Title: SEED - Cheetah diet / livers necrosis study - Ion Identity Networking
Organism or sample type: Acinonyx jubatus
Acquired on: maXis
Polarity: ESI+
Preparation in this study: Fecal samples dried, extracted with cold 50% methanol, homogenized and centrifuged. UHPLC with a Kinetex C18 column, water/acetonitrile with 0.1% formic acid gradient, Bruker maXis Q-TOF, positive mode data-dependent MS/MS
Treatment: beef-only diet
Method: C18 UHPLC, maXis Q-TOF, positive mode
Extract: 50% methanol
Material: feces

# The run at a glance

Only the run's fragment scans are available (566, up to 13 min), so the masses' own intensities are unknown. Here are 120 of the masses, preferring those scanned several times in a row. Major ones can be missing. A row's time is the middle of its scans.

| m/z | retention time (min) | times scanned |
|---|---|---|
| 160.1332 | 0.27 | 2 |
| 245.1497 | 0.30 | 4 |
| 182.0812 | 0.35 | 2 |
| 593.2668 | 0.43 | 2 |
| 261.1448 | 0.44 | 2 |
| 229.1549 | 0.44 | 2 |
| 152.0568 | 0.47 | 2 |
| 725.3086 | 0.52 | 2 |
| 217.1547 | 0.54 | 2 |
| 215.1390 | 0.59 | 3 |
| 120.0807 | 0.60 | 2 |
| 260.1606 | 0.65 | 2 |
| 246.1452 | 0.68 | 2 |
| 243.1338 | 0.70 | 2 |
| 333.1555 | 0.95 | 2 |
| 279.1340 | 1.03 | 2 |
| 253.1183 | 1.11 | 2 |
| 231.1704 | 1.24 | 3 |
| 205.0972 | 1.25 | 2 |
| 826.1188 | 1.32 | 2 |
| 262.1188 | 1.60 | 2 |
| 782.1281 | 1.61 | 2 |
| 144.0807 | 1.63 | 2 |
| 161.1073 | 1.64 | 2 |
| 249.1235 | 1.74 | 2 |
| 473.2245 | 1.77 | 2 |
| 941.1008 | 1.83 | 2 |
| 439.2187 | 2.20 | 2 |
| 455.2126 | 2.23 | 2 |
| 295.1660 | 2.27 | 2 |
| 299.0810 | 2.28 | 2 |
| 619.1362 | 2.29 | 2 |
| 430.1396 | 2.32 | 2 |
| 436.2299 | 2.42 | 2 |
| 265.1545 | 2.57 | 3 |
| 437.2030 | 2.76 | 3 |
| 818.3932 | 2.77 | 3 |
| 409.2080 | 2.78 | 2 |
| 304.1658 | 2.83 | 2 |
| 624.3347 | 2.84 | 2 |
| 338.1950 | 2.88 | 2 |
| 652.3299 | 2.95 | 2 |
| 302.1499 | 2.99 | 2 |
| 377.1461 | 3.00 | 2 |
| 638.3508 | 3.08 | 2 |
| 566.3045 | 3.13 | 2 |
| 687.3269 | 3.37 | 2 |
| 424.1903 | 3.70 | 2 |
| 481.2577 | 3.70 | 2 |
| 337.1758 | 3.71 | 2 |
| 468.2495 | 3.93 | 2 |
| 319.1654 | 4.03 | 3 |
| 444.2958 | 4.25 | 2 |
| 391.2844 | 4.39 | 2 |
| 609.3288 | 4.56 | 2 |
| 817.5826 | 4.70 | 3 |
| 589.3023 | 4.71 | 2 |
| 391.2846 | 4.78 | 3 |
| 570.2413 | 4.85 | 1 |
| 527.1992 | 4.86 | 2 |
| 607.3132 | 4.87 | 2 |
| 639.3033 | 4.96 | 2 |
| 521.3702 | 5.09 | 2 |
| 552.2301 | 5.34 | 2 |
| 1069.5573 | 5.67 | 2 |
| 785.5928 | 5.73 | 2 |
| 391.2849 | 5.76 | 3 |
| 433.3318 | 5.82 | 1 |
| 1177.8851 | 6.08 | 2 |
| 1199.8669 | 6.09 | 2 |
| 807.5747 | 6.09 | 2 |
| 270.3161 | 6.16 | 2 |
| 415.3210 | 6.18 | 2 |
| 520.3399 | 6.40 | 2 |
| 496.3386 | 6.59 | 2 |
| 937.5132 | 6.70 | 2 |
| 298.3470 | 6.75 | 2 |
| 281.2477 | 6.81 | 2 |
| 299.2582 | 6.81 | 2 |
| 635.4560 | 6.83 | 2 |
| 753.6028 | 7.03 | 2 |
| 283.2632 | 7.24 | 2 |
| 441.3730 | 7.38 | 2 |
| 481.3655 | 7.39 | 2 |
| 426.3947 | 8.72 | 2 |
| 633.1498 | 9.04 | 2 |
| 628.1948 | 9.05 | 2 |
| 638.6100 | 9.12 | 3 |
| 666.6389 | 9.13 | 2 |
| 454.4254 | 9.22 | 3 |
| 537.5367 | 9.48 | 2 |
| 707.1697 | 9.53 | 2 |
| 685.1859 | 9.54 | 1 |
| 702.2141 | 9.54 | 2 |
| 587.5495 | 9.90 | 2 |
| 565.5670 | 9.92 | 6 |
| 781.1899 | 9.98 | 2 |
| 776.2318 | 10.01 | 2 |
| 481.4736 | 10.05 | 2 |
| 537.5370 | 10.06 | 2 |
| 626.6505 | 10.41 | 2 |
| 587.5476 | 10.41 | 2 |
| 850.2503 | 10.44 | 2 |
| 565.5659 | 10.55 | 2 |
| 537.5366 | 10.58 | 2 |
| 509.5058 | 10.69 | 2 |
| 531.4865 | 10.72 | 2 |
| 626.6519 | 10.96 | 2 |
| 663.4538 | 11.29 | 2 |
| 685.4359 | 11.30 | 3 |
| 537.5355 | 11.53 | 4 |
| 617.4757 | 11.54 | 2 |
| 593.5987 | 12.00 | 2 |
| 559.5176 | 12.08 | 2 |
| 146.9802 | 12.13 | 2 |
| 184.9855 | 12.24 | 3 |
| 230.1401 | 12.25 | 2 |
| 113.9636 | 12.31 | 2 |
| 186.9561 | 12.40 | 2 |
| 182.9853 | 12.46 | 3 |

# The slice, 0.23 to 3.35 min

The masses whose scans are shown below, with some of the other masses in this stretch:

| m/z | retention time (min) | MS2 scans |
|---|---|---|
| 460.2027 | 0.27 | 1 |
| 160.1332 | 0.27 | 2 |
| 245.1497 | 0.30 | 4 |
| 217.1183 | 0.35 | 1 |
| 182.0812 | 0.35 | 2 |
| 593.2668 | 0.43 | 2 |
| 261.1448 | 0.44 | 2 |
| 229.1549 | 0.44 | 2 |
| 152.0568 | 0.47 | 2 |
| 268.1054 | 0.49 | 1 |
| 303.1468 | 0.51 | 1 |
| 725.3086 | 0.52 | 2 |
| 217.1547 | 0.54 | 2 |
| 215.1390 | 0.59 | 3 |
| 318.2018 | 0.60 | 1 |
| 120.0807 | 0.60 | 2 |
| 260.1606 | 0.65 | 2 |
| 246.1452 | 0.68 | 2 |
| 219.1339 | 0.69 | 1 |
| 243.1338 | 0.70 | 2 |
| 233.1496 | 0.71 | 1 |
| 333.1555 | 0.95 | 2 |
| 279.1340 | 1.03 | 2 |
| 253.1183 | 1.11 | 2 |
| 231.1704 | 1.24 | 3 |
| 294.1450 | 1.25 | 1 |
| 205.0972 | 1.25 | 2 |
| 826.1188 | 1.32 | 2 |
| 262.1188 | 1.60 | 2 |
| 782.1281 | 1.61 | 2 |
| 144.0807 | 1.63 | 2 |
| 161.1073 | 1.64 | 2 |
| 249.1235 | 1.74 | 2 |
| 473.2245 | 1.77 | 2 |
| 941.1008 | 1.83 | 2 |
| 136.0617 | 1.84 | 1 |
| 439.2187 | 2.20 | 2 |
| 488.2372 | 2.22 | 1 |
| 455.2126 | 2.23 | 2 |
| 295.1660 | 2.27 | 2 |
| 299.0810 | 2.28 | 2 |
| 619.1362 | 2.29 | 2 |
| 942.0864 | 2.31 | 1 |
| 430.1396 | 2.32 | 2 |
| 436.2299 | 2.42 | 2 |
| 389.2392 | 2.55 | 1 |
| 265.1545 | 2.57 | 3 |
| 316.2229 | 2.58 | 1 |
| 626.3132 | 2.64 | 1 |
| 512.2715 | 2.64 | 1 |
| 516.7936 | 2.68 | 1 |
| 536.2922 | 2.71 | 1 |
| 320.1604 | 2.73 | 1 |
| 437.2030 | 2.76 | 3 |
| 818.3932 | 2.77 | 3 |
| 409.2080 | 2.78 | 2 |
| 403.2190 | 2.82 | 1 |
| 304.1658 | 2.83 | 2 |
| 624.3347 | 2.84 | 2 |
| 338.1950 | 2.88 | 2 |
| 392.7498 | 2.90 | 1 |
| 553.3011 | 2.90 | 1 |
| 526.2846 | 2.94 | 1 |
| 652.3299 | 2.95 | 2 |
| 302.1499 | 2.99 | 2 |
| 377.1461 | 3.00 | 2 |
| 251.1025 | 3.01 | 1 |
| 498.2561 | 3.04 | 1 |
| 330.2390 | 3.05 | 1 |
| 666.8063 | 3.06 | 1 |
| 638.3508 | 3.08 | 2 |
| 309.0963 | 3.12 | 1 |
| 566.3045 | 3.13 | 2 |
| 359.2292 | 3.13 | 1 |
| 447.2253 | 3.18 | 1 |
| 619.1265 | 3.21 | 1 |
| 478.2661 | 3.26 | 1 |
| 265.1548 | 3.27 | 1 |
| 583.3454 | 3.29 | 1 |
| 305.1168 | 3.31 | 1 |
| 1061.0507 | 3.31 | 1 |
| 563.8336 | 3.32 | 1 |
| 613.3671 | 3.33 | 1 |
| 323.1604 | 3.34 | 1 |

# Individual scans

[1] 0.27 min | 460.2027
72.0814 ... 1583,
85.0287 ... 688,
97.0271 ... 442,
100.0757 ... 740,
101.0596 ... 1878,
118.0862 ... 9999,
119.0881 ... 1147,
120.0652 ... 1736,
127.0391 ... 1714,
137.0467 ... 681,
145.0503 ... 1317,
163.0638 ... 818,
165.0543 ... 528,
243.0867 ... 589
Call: Small ions: 127.0391 C6H7O3+, 120.0652 C4H10NO3+, 118.0862 C5H12NO2+, 101.0596 C5H9O2+, 100.0757 C5H10NO+, 85.0287 C4H5O2+.

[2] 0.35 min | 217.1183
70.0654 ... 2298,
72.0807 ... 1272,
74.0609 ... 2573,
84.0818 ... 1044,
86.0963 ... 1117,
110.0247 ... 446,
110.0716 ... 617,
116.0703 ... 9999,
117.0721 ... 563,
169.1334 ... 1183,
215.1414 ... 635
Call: Likely H-thr-pro-oh, CC(O)C(N)C(=O)N1CCCC1C(=O)O or a close isomer (C9H16N2O4, [M+H]+). Likely class: Carboxylic acids and derivatives.
Fragment ions: 116.0703 C5H10NO2+ (C4H7NO2 lost) | 86.0963 C5H12N+ (C4H5NO4 lost) | 84.0818 C5H10N+ (C4H7NO4 lost) | 74.0609 C3H8NO+ (C6H9NO3 lost) | 72.0807 C4H10N+ (C5H7NO4 lost) | 70.0654 C4H8N+ (C5H9NO4 lost)

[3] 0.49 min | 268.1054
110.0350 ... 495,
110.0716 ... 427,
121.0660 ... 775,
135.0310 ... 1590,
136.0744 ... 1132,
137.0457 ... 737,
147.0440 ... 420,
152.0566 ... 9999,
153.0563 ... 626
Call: [M+H]+ of C10H13N5O4; best candidate, uncertain: 2'-Deoxyguanosine, N=c1nc(O)c2ncn(C3CC(O)C(CO)O3)c2[nH]1. Likely class: Purine nucleosides.
Fragment ions: 152.0566 C5H6N5O+ (C5H8O3 lost) | 137.0457 C5H5N4O+ (C5H9NO3 lost) | 136.0744 C6H8N4+• | 135.0310 C5H3N4O+ (C5H11NO3 lost) | 110.0716 C5H8N3+ (C5H6N2O4 lost) | 110.0350 C4H4N3O+ (C6H10N2O3 lost)
Ranked candidates for C10H13N5O4 [M+H]+: 2'-Deoxyguanosine, N=c1nc(O)c2ncn(C3CC(O)C(CO)O3)c2[nH]1, p=0.55 | other, p=0.45

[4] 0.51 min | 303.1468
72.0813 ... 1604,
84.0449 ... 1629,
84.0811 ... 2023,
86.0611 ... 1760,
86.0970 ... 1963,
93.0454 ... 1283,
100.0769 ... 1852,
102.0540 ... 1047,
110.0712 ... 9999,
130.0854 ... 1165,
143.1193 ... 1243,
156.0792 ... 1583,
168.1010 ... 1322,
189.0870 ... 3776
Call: Small ions: 110.0712 C5H8N3+, 84.0811 C5H10N+. Commonly read as 110.0712 (histidine immonium), 84.0811 (lysine or pipecolate immonium), though other structures fit.

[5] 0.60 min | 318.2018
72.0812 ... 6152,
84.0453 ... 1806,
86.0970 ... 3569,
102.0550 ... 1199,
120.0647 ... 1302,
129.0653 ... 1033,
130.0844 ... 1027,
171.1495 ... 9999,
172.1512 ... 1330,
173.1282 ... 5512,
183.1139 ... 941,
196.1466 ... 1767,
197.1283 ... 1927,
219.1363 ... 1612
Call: Small ions: 173.1282 C8H17N2O2+, 171.1495 C9H19N2O+, 129.0653 C5H9N2O2+, 102.0550 C4H8NO2+, 72.0812 C4H10N+.

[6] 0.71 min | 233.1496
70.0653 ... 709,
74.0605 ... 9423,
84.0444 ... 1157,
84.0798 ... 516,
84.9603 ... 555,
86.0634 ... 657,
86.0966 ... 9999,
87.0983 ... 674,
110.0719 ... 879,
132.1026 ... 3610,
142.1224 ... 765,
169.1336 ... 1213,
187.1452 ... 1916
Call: Tentatively Threonylleucine, CC(C)CC(NC(=O)C(N)C(C)O)C(=O)O or a related isomer (C10H20N2O4, [M+H]+). Likely class: Carboxylic acids and derivatives.
Fragment ions: 169.1336 C9H17N2O+ (CH2O2 + H2O lost) | 142.1224 C8H16NO+ (C2H5NO3 lost) | 132.1026 C6H14NO2+ (C4H7NO2 lost) | 86.0966 C5H12N+ (C5H9NO4 lost) | 84.0444 C4H6NO+ (C6H15NO3 lost) | 74.0605 C3H8NO+ (C7H13NO3 lost) | 70.0653 C4H8N+ (C6H13NO4 lost)
Ranked candidates for C10H20N2O4 [M+H]+: Threonylleucine, CC(C)CC(NC(=O)C(N)C(C)O)C(=O)O, p=0.50 | Thr-Ile, CCC(C)C(NC(=O)C(N)C(C)O)C(=O)O, p=0.07 | other, p=0.43

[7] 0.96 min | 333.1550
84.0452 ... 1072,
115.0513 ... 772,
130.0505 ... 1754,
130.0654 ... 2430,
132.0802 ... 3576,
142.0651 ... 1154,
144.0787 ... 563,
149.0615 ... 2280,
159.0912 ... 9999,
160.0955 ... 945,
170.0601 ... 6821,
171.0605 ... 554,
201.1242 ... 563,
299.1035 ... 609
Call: Tentatively tryptophylglutamine, NC(=O)CCC(NC(=O)C(N)Cc1c[nH]c2ccccc12)C(=O)O or a related isomer (C16H20N4O4, [M+H]+). Likely class: Carboxylic acids and derivatives.
Fragment ions: 201.1242 C9H17N2O3+ (C7H4N2O lost) | 170.0601 C11H8NO+ (C5H13N3O3 lost) | 159.0912 C10H11N2+ (C6H10N2O4 lost) | 142.0651 C10H8N+ (C6H13N3O4 lost) | 132.0802 C9H10N+ | 130.0654 C9H8N+ | 130.0505 C5H8NO3+ | 84.0452 C4H6NO+

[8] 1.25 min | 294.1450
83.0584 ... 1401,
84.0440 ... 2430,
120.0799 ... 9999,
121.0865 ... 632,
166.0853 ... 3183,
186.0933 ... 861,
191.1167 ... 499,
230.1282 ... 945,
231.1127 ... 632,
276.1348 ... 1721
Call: Tentatively Ser-phe, NC(CO)C(=O)NC(Cc1ccccc1)C(=O)O or a related isomer (C12H16N2O4, [M+CH3CN+H]+). This ion alone may not settle the call.
Fragment ions: 276.1348 C14H18N3O3+ (H2O lost) | 231.1127 C13H15N2O2+ (CH5NO2 lost) | 230.1282 C13H16N3O+ (CH2O2 + H2O lost) | 166.0853 C9H12NO2+ (C5H8N2O2 lost) | 121.0865 C5H13O3+ (C9H7N3O lost) | 120.0799 C8H10N+ (C6H10N2O4 lost) | 84.0440 C4H6NO+

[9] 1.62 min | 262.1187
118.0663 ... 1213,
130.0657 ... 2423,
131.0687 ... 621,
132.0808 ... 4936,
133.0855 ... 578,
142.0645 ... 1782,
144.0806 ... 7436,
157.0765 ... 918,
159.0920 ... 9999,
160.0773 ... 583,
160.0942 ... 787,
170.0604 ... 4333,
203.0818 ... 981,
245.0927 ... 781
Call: Likely Trp-gly, NC(Cc1c[nH]c2ccccc12)C(=O)NCC(=O)O or a close isomer (C13H15N3O3, [M+H]+). Likely class: Carboxylic acids and derivatives.
Fragment ions: 245.0927 C13H13N2O3+ (NH3 lost) | 203.0818 C11H11N2O2+ (C2H5NO lost) | 170.0604 C11H8NO+ (C2H8N2O2 lost) | 159.0920 C10H11N2+ (C3H5NO3 lost) | 157.0765 C10H9N2+ (C3H7NO3 lost) | 144.0806 C10H10N+ (C3H6N2O3 lost) | 142.0645 C10H8N+ (C3H8N2O3 lost) | 132.0808 C9H10N+ (C4H6N2O3 lost) | 130.0657 C9H8N+ (C4H8N2O3 lost)

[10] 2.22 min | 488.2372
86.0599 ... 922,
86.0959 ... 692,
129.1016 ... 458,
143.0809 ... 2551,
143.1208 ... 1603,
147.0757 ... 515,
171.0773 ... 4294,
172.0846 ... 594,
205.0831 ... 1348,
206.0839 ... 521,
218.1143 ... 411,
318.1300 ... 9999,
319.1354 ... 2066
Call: Tentatively CC(C)CC(NC(=O)CN)C(=O)N1CC(O)CC1C(=O)NCC(=O)NC(CCC(=O)O)C(=O)O or a related isomer (C20H33N5O9, [M+H]+).
Fragment ions: 318.1300 C12H20N3O7+ (C8H14N2O2 lost) | 218.1143 C8H16N3O4+ | 171.0773 C7H11N2O3+ | 147.0757 C5H11N2O3+ | 143.0809 C6H11N2O2+ | 129.1016 C6H13N2O+ | 86.0959 C5H12N+ | 86.0599 C4H8NO+
Ranked candidates for C20H33N5O9 [M+H]+: CC(C)CC(NC(=O)CN)C(=O)N1CC(O)CC1C(=O)NCC(=O)NC(CCC(=O)O)C(=O)O, p=0.23 | CCC(C)C(NC(=O)CN)C(=O)N1CC(O)CC1C(=O)NCC(=O)NC(CCC(=O)O)C(=O)O (in silico), p=0.04 | other, p=0.73

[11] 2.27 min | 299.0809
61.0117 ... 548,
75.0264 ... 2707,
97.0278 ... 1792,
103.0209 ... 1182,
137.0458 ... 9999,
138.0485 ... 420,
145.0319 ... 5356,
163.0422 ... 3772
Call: C11H14N4O4S, seen as [M+H]+. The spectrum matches 5'-Methylthioinosine, CSCC1OC(n2cnc3c(=O)[nH]cnc32)C(O)C1O (MSI level 2). (5-deoxyribonucleosides).
Fragment ions: 163.0422 C6H11O3S+ (piece *C1OC(CSC)C(O)C1O) | 145.0319 C6H9O2S+ (C5H6N4O2 lost) | 137.0458 C5H5N4O+ (piece *n1cnc2c(=O)[nH]cnc21) | 103.0209 C4H7OS+ (C7H8N4O3 lost) | 97.0278 C5H5O2+ | 75.0264 C3H7S+

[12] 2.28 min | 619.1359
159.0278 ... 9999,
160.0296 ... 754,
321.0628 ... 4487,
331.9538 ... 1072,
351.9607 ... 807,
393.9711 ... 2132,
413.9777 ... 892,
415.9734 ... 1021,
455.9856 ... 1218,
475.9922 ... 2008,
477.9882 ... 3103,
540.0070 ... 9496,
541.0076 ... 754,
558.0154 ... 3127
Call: Elutes with scan 11, and the two masses fit one molecule, C11H14N4O4S, as [M+H]+ there and [2M+Na]+ here. So this ion is probably C22H28N8NaO8S2+.
Fragment ions: 475.9922 C13H9N8NaO7S2+• | 415.9734 C13H7N5NaO6S2+ | 413.9777 C10H9N5NaO8S2+

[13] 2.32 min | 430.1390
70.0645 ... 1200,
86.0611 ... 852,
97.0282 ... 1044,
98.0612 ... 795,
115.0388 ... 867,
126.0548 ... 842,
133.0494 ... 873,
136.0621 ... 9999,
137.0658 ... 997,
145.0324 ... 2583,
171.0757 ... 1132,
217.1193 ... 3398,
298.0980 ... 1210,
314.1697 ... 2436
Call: Small ions: 136.0621 C5H6N5+, 133.0494 C5H9O4+, 126.0548 C6H8NO2+, 115.0388 C5H7O3+, 97.0282 C5H5O2+. Commonly read as 136.0621 (protonated adenine), though other structures fit.

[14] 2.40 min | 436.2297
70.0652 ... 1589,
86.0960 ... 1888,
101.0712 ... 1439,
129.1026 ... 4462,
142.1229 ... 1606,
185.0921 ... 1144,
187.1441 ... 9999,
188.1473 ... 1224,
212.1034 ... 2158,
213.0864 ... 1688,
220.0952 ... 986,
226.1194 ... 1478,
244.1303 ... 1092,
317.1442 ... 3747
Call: Small ions: 142.1229 C8H16NO+, 129.1026 C6H13N2O+, 101.0712 C4H9N2O+, 86.0960 C5H12N+, 70.0652 C4H8N+. Commonly read as 86.0960 (leucine or isoleucine immonium), 70.0652 (proline immonium), though other structures fit.

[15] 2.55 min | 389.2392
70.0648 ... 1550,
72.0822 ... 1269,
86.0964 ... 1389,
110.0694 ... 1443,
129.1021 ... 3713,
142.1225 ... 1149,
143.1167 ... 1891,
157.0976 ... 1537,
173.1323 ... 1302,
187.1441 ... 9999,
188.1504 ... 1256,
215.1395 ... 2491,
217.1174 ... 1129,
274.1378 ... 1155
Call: Likely formula C17H32N4O6 ([M+H]+, ion C17H33N4O6+). Likely class: Polypeptides. A better scan would help confirm this.
Fragment ions: 217.1174 C9H17N2O4+ (C8H16N2O2 lost) | 215.1395 C10H19N2O3+ (C7H14N2O3 lost) | 187.1441 C9H19N2O2+ | 173.1323 C13H17+ | 157.0976 C7H13N2O2+ | 142.1225 C8H16NO+ | 129.1021 C6H13N2O+ | 86.0964 C5H12N+ | 70.0648 C4H8N+

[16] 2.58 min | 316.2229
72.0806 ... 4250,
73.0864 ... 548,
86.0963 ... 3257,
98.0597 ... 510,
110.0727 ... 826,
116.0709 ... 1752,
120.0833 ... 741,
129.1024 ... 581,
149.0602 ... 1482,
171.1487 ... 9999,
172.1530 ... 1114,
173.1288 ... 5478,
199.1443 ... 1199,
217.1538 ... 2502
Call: Tentatively CC(C)C(N)C(=O)NC(C(=O)NC(C(=O)O)C(C)C)C(C)C or a related isomer (C15H29N3O4, [M+H]+). Likely class: Polypeptides.
Fragment ions: 217.1538 C10H21N2O3+ (C5H9NO lost) | 199.1443 C10H19N2O2+ (C5H11NO2 lost) | 173.1288 C8H17N2O2+ (C7H13NO2 lost) | 171.1487 C9H19N2O+ (C6H11NO3 lost) | 149.0602 C9H9O2+ | 129.1024 C6H13N2O+ (C9H17NO3 lost) | 116.0709 C5H10NO2+ | 98.0597 C5H8NO+ | 86.0963 C5H12N+ | 72.0806 C4H10N+

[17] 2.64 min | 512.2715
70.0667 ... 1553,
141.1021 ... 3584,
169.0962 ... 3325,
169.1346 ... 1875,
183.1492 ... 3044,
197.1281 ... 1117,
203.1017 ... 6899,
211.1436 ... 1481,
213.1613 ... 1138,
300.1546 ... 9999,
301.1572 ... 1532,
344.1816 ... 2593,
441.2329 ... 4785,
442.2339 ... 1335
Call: Tentative composition C23H38N5O8+. This ion alone may not settle the call.
Fragment ions: 344.1816 C15H26N3O6+ (C8H12N2O2 lost) | 300.1546 C13H22N3O5+ | 211.1436 C11H19N2O2+ | 197.1281 C10H17N2O2+ | 183.1492 C10H19N2O+ | 141.1021 C7H13N2O+

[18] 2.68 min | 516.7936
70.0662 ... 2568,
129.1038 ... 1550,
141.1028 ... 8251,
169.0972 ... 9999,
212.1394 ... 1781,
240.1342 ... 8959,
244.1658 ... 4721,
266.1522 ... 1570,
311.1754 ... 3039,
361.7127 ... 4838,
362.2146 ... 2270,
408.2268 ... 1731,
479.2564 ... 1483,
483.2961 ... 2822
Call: Small ions: 169.0972 C8H13N2O2+.

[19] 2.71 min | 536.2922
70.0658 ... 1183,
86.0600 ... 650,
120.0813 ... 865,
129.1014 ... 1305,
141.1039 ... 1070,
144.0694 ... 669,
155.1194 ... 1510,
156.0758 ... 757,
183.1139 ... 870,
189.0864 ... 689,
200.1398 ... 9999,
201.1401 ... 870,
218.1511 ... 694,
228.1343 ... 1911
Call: Small ions: 86.0600 C4H8NO+.

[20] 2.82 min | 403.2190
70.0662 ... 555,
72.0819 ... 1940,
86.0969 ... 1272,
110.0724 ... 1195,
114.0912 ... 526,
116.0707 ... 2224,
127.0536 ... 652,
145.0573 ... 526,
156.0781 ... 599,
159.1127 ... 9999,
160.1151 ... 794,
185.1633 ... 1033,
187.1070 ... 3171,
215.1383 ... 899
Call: Likely formula C17H30N4O7 ([M+H]+, ion C17H31N4O7+). Likely class: Polypeptides. A better scan would help confirm this.
Fragment ions: 215.1383 C10H19N2O3+ (C7H12N2O4 lost) | 187.1070 C8H15N2O3+ | 159.1127 C7H15N2O2+ | 127.0536 C10H7+ | 116.0707 C5H10NO2+ | 114.0912 C6H12NO+ | 86.0969 C5H12N+
Ranked candidates for C17H30N4O7 [M+H]+: CC(C)CC(NC(=O)C(N)CC(=O)O)C(=O)NCC(=O)NC(C(=O)O)C(C)C (in silico), p=0.05 | CCC(C)C(NC(=O)C(N)CC(=O)O)C(=O)NCC(=O)NC(C(=O)O)C(C)C (in silico), p=0.05 | other, p=0.90

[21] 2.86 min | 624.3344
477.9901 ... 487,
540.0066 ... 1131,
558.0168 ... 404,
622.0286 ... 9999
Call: Tentative composition C28H46N7O9+. This ion alone may not settle the call. Much of the strong signal is not assigned to this ion.

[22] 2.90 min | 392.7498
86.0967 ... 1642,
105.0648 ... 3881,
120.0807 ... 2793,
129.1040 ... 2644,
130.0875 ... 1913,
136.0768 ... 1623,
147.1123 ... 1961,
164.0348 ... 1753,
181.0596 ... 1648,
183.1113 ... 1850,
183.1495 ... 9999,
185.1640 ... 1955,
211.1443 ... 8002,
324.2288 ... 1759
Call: Small ions: 120.0807 C8H10N+, 86.0967 C5H12N+. Commonly read as 120.0807 (phenylalanine immonium), 86.0967 (leucine or isoleucine immonium), though other structures fit.

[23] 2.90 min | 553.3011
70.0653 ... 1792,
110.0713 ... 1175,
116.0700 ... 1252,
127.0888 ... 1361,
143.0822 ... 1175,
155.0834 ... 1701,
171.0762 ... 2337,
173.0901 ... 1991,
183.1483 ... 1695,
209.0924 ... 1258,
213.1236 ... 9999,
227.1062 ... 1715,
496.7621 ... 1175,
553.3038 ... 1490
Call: Small ions: 171.0762 C7H11N2O3+, 110.0713 C5H8N3+, 70.0653 C4H8N+. Commonly read as 70.0653 (proline immonium), though other structures fit.

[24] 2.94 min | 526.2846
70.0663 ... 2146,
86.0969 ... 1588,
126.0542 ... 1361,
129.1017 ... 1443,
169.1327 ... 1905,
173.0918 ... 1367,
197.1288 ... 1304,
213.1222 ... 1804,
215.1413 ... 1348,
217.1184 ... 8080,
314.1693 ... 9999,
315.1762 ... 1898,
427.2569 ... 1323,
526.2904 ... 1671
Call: Small ions: 173.0918 C7H13N2O3+, 129.1017 C6H13N2O+, 86.0969 C5H12N+. Commonly read as 86.0969 (leucine or isoleucine immonium), though other structures fit.

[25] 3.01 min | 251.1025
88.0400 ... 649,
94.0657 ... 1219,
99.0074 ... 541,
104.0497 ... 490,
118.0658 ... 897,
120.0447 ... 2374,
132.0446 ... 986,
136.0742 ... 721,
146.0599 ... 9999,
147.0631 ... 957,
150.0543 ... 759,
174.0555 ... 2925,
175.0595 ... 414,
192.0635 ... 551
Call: [M+H]+ of C12H14N2O4, probably 2-acetamido-4-(2-aminophenyl)-4-oxobutanoic acid, CC(=O)NC(CC(=O)c1ccccc1N)C(=O)O. Likely class: Organooxygen compounds.
Fragment ions: 174.0555 C10H8NO2+ (C2H7NO2 lost) | 150.0543 C8H8NO2+ (C4H7NO2 lost) | 146.0599 C9H8NO+ (C3H7NO3 lost) | 132.0446 C8H6NO+ (C4H9NO3 lost) | 120.0447 C7H6NO+ (piece *C(=O)c1ccccc1N) | 118.0658 C8H8N+ (C4H7NO4 lost) | 104.0497 C7H6N+ (C5H9NO4 lost) | 99.0074 C4H3O3+ (C8H12N2O lost) | 94.0657 C6H8N+ (piece *c1ccccc1N) | 88.0400 C3H6NO2+ (C9H9NO2 lost)
Ranked candidates for C12H14N2O4 [M+H]+: 2-acetamido-4-(2-aminophenyl)-4-oxobutanoic acid, CC(=O)NC(CC(=O)c1ccccc1N)C(=O)O, p=0.85 | other, p=0.15

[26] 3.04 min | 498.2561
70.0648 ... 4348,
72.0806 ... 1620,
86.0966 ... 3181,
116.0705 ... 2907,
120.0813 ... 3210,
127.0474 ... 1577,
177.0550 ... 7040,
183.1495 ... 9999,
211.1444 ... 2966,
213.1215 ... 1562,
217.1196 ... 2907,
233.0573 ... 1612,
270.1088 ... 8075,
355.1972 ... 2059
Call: Tentative composition C22H36N5O8+.
Fragment ions: 355.1972 C16H27N4O5+ (C6H9NO3 lost) | 270.1088 C11H16N3O5+ | 213.1215 C8H15N5O2+• | 211.1444 C11H19N2O2+ | 183.1495 C10H19N2O+ | 177.0550 C10H9O3+ | 120.0813 C8H10N+ | 116.0705 C5H10NO2+ | 86.0966 C5H12N+ | 72.0806 C4H10N+ | 70.0648 C4H8N+

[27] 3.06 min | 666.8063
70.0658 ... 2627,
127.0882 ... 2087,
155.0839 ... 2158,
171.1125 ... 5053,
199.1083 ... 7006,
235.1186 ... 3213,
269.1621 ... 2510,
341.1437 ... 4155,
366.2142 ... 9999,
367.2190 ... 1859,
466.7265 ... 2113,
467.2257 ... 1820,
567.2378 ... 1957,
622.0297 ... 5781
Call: Small ions: 171.1125 C8H15N2O2+.

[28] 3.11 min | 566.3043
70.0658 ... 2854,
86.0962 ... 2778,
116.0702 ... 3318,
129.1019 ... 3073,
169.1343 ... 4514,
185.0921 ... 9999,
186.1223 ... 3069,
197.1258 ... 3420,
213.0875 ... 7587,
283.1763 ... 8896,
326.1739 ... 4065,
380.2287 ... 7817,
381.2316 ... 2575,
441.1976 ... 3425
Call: Small ions: 129.1019 C6H13N2O+, 116.0702 C5H10NO2+, 86.0962 C5H12N+. Commonly read as 86.0962 (leucine or isoleucine immonium), though other structures fit.

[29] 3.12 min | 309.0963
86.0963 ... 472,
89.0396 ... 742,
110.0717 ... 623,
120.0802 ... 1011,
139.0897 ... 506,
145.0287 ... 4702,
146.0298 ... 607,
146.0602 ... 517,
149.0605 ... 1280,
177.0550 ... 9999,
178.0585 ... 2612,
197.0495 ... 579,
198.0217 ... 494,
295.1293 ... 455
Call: Losses from the precursor: C5H8O4 to 177.0550. Small ions: 110.0717 C5H8N3+.

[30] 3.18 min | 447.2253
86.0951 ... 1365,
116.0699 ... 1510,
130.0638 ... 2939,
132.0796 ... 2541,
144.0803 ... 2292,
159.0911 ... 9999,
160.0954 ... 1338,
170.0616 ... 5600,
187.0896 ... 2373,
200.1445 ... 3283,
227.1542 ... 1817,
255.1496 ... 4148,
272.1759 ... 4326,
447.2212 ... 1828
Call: Tentative composition C25H32N2NaO4+. This ion alone may not settle the call.

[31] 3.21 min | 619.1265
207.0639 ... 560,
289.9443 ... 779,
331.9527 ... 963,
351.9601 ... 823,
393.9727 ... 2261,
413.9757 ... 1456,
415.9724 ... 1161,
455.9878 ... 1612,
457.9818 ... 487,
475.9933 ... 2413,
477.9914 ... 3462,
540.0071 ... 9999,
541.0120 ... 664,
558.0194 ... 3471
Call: Reads as inorganic or metal-containing ion.

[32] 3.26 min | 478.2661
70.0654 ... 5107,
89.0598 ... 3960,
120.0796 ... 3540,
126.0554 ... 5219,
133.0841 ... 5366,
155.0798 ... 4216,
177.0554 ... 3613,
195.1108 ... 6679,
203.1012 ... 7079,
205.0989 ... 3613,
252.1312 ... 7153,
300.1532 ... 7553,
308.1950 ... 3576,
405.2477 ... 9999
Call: Small ions: 126.0554 C6H8NO2+, 89.0598 C4H9O2+, 70.0654 C4H8N+. Commonly read as 89.0598 (polyethylene glycol unit), 70.0654 (proline immonium), though other structures fit.

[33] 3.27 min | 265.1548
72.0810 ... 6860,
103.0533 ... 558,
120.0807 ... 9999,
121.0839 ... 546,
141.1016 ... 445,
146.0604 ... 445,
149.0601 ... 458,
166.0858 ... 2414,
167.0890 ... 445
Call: Likely formula C14H20N2O3 ([M+H]+, ion C14H21N2O3+). Likely class: Carboxylic acids and derivatives.
Fragment ions: 166.0858 C9H12NO2+ (C5H9NO lost) | 149.0601 C9H9O2+ (C5H12N2O lost) | 146.0604 C9H8NO+ (C5H13NO2 lost) | 141.1016 C7H13N2O+ (C7H8O2 lost) | 120.0807 C8H10N+ (C6H11NO3 lost) | 103.0533 C8H7+ (C6H14N2O3 lost) | 72.0810 C4H10N+ (C10H11NO3 lost)
Ranked candidates for C14H20N2O3 [M+H]+: Valylphenylalanine, CC(C)C(N)C(=O)NC(Cc1ccccc1)C(=O)O, p=0.10 | other, p=0.90

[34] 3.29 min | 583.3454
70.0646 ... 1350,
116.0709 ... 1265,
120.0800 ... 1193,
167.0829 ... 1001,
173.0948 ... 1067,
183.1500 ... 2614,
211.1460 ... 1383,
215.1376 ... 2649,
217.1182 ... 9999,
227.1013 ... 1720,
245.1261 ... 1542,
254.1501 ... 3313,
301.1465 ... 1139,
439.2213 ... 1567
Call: Tentative composition C27H47N6O8+.
Fragment ions: 439.2213 C22H33NO8+• | 301.1465 C7H21N6O7+ | 254.1501 C12H20N3O3+ | 227.1013 C8H13N5O3+• | 217.1182 C9H17N2O4+ | 183.1500 C10H19N2O+ | 173.0948 C10H11N3+• | 120.0800 C8H10N+ | 116.0709 C5H10NO2+ | 70.0646 C4H8N+
Ranked candidates for C27H46N6O8 [M+H]+: CCC(C)C(NC(=O)C1CCCN1)C(=O)NCC(=O)NC(C(=O)N1CCCC1C(=O)NC(C(=O)O)C(C)O)C(C)C (in silico), p=0.11 | other, p=0.89

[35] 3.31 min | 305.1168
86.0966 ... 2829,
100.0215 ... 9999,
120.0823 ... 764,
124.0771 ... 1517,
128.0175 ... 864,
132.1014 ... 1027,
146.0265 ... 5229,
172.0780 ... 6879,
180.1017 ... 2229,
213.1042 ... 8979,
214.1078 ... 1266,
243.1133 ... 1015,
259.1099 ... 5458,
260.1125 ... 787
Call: Likely formula C12H20N2O5S ([M+H]+, ion C12H21N2O5S+).

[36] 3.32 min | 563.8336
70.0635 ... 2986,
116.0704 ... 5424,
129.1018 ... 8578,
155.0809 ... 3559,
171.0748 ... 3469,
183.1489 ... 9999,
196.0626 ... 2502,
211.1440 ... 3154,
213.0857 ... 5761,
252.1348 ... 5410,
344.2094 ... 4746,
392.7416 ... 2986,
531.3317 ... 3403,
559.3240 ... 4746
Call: Small ions: 129.1018 C6H13N2O+, 116.0704 C5H10NO2+.

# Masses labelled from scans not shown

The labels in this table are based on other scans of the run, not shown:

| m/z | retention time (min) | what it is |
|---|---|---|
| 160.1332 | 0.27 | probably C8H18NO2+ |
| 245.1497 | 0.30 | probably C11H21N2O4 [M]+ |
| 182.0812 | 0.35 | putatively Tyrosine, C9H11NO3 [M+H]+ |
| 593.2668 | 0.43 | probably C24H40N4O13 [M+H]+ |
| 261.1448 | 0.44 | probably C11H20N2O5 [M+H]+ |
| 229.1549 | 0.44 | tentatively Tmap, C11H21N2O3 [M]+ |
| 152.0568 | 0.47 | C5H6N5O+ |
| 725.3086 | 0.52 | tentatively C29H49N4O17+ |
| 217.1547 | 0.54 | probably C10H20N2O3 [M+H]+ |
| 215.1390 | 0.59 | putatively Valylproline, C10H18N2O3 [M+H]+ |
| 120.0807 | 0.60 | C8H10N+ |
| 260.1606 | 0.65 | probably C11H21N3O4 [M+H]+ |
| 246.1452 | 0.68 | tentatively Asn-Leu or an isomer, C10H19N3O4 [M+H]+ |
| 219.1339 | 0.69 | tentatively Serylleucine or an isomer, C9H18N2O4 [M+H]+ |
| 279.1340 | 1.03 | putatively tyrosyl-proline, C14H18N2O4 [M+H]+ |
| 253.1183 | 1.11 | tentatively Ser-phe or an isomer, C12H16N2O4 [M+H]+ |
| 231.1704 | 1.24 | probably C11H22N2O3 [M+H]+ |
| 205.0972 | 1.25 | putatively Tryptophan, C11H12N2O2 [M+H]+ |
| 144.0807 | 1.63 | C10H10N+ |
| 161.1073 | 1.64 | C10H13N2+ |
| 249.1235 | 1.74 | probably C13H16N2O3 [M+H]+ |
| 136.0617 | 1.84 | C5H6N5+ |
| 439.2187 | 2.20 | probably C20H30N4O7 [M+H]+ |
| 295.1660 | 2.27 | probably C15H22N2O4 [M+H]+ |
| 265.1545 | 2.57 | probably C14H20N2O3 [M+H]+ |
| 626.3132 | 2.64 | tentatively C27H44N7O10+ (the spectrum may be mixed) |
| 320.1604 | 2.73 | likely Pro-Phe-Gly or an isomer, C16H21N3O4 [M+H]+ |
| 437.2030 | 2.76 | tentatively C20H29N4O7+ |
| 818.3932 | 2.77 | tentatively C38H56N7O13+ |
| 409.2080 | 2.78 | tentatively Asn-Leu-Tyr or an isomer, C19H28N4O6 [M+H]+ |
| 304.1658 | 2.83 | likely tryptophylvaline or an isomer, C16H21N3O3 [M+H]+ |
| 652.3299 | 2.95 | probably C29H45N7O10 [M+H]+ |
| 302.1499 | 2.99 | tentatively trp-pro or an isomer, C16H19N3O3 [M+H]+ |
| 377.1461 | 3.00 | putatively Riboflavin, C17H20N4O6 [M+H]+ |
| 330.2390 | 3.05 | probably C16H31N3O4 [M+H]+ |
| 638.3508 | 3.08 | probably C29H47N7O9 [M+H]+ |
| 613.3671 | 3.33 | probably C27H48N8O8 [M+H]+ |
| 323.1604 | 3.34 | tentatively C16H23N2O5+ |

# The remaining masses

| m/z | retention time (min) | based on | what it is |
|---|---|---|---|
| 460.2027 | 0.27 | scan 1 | no label |
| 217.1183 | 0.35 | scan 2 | likely H-thr-pro-oh or an isomer, C9H16N2O4 [M+H]+ |
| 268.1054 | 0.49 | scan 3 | tentatively 2'-Deoxyguanosine, C10H13N5O4 [M+H]+ |
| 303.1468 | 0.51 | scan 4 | no label |
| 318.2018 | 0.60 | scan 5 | no label |
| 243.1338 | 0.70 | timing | probably [M+H-NH3]+ of the molecule that gives 260.1606 (C11H21N3O4) |
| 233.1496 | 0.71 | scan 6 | tentatively Threonylleucine or an isomer, C10H20N2O4 [M+H]+ |
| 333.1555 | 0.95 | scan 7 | tentatively tryptophylglutamine or an isomer, C16H20N4O4 [M+H]+ |
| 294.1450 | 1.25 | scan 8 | tentatively Ser-phe or an isomer, C12H16N2O4 [M+CH3CN+H]+ |
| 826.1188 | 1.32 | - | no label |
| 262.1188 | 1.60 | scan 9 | likely Trp-gly or an isomer, C13H15N3O3 [M+H]+ |
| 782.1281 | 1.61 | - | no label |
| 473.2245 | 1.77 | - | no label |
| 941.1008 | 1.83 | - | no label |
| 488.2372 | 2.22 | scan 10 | tentatively CC(C)CC(NC(=O)CN)C(=O)N1CC(O)CC1C(=O)NCC(=O)NC(CCC(=O)O)C(=O)O or an isomer, C20H33N5O9 [M+H]+ |
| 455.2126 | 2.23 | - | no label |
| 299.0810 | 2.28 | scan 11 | putatively 5'-Methylthioinosine, C11H14N4O4S [M+H]+ |
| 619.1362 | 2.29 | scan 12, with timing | probably [2M+Na]+ of the molecule that gives 299.0810 (putatively 5'-Methylthioinosine) |
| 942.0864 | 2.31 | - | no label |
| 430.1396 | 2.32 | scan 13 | no label |
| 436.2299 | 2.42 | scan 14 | no label |
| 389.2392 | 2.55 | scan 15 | probably C17H32N4O6 [M+H]+ |
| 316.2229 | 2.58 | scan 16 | tentatively CC(C)C(N)C(=O)NC(C(=O)NC(C(=O)O)C(C)C)C(C)C or an isomer, C15H29N3O4 [M+H]+ |
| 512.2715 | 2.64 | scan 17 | tentatively C23H38N5O8+ |
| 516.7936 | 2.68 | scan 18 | no label |
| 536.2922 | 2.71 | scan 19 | no label |
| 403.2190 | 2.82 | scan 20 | probably C17H30N4O7 [M+H]+ |
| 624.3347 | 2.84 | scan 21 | tentatively C28H46N7O9+ (the spectrum may be mixed) |
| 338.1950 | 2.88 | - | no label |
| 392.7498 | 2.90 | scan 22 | no label |
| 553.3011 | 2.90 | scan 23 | no label |
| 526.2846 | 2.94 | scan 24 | no label |
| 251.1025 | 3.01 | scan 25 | likely 2-acetamido-4-(2-aminophenyl)-4-oxobutanoic acid, C12H14N2O4 [M+H]+ |
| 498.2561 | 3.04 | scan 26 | tentatively C22H36N5O8+ |
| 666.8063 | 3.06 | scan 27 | no label |
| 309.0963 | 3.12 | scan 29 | no label |
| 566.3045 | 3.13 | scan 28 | no label |
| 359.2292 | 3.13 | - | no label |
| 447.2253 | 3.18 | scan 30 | tentatively C25H32N2NaO4+ |
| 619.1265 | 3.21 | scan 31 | probably an inorganic or metal-containing ion |
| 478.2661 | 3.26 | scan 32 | no label |
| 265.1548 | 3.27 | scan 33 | probably C14H20N2O3 [M+H]+ |
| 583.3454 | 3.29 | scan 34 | tentatively C27H47N6O8+ |
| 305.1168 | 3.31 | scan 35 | probably C12H20N2O5S [M+H]+ |
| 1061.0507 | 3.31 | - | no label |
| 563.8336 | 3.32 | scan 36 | no label |

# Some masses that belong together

- At 0.65 min, 2 masses probably come from one molecule, C11H21N3O4: 260.1606 [M+H]+ and 243.1338 [M+H-NH3]+.
- At 2.28 min, 2 masses probably come from one molecule, putatively 5'-Methylthioinosine (C11H14N4O4S): 299.0810 [M+H]+ and 619.1362 [2M+Na]+.